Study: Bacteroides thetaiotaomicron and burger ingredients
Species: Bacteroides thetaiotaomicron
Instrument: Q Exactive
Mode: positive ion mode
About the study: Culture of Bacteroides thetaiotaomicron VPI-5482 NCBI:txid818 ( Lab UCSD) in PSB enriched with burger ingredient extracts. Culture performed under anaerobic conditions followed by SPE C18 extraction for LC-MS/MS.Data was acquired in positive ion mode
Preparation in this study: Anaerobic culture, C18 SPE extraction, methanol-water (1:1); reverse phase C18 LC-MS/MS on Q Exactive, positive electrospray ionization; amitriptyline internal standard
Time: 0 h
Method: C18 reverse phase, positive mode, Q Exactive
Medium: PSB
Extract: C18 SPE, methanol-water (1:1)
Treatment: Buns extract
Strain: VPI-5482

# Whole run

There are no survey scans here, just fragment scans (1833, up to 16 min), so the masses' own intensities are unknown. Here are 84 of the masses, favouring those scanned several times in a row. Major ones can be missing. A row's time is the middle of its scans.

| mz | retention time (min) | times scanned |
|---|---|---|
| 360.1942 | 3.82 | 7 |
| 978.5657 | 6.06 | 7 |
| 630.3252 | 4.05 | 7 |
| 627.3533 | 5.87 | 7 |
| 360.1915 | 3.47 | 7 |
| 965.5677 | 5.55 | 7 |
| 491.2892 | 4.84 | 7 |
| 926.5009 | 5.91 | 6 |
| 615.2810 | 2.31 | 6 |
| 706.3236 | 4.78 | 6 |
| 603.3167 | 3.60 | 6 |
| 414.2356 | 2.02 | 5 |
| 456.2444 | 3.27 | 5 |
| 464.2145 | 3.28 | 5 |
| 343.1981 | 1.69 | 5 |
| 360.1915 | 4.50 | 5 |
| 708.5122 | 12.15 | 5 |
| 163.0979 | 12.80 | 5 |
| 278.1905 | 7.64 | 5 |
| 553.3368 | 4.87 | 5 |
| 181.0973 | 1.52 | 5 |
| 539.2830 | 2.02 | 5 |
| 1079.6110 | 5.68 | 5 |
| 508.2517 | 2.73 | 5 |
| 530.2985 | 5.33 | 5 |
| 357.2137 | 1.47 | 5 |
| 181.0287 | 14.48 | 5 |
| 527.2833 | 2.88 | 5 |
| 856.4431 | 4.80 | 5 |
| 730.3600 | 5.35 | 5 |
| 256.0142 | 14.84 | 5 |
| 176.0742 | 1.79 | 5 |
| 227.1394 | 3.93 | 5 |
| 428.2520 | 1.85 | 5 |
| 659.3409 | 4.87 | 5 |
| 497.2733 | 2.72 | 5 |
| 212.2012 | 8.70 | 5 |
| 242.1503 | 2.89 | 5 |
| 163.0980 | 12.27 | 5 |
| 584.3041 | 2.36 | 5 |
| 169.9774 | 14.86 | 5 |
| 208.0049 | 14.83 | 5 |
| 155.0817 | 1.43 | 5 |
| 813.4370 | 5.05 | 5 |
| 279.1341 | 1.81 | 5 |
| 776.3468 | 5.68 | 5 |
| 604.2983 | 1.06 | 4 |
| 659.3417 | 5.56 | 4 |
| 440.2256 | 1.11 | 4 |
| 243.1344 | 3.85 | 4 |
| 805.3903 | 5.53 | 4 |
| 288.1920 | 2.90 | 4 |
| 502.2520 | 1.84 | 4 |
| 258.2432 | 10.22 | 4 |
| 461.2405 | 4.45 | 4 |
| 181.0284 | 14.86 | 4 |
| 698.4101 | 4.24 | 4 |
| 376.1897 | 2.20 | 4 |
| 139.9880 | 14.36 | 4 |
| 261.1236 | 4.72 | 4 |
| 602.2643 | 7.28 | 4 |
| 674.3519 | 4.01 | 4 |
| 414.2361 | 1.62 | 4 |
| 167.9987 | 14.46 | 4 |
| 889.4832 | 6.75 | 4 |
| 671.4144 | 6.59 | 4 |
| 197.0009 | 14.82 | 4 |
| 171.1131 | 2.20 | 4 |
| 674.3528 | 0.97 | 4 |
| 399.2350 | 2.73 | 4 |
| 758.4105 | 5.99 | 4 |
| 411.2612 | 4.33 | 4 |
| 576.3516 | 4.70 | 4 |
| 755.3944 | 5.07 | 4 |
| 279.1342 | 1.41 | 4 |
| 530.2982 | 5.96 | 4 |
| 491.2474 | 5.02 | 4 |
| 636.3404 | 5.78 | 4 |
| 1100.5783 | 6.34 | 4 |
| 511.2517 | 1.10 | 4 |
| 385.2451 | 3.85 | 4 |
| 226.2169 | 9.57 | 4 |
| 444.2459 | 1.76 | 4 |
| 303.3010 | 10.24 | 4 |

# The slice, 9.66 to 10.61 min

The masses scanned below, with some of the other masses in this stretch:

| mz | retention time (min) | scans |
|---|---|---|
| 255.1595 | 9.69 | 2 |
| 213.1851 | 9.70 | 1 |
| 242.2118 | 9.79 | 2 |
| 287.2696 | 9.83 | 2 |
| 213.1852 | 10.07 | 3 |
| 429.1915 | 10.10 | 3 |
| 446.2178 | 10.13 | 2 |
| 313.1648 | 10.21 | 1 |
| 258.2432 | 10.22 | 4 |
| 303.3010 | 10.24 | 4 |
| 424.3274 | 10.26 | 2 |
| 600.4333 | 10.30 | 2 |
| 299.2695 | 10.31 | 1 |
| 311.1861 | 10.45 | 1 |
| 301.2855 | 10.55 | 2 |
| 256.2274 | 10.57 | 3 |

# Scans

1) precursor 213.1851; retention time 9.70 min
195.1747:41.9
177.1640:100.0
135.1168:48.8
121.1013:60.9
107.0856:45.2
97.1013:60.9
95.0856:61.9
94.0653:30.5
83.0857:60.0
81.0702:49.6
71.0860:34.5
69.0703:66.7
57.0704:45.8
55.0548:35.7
Ion formula C13H25O2+; adduct and structure open.
Candidates, with the chance of each:
  13-Hydroxytridecanoic acid, O=C(O)CCCCCCCCCCCCO as [M+H-H2O]+ 4%
  delta-Tridecalactone, CCCCCCCCC1CCCC(=O)O1 as [M+H]+ 4%
  8-hydroxytridecanoic acid, CCCCCC(O)CCCCCCC(=O)O as [M+H-H2O]+ 3%
  other 89%

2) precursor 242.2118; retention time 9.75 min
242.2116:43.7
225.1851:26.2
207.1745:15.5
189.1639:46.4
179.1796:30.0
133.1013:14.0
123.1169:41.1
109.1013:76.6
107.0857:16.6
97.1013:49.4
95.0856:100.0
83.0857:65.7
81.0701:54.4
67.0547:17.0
Ion formula C14H28NO2+; adduct and structure open.

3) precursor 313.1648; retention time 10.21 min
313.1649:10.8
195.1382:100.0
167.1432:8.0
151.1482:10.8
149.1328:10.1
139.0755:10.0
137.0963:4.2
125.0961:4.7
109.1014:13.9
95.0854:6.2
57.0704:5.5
Best ion formula, uncertain: C16H25O6+.

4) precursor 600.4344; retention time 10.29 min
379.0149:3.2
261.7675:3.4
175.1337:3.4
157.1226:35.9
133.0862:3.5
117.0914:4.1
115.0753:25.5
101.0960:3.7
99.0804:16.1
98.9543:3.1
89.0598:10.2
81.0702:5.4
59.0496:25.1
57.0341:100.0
Assigned ions: 157.1226 C9H17O2+, 57.0341 C3H5O+. C29H62NO11+; most likely C29H58O11 as [M+NH4]+. No structure assigned.

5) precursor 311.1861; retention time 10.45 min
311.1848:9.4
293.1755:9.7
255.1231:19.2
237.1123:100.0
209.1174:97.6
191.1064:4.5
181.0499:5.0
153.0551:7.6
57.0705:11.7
Fragments: 293.1755 C17H25O4+, 255.1231 C13H19O5+, 237.1123 C13H17O4+, 209.1174 C12H17O3+, 153.0551 C8H9O3+, 57.0705 C4H9+. C17H27O5+; most likely C17H26O5 as [M+H]+. No structure assigned.

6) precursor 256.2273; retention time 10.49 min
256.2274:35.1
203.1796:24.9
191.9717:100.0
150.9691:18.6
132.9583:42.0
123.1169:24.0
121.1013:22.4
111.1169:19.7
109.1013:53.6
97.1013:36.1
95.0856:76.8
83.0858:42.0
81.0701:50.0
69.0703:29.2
Ion formula C15H30NO2+; adduct and structure open.

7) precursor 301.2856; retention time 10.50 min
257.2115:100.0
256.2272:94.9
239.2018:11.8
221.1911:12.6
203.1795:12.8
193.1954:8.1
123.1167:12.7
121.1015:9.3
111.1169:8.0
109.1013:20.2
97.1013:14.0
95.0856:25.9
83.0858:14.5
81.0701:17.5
Neutral losses: C2H7N to 256.2272. Low-mass fragments fit 109.1013 C8H13+, 97.1013 C7H13+, 95.0856 C7H11+, 83.0858 C6H11+, 81.0701 C6H9+.

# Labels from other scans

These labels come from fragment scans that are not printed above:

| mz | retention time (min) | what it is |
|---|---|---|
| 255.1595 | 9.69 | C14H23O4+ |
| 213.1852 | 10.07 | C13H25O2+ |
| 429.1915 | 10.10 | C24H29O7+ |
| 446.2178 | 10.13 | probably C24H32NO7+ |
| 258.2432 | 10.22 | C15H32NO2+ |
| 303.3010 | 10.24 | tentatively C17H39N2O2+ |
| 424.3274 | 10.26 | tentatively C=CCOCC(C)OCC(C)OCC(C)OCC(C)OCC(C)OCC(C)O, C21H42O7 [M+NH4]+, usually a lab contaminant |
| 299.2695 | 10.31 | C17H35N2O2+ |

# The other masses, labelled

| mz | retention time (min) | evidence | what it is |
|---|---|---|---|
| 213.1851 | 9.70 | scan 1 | C13H25O2+ |
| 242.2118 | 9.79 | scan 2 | C14H28NO2+ |
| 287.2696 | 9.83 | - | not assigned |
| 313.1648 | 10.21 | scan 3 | tentatively C16H25O6+ |
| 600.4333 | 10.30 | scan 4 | probably C29H58O11 [M+NH4]+, in a PEG-type series, so probably a contaminant |
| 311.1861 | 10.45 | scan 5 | probably C17H26O5 [M+H]+ |
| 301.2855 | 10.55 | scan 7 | not assigned |
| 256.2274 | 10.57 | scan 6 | C15H30NO2+ |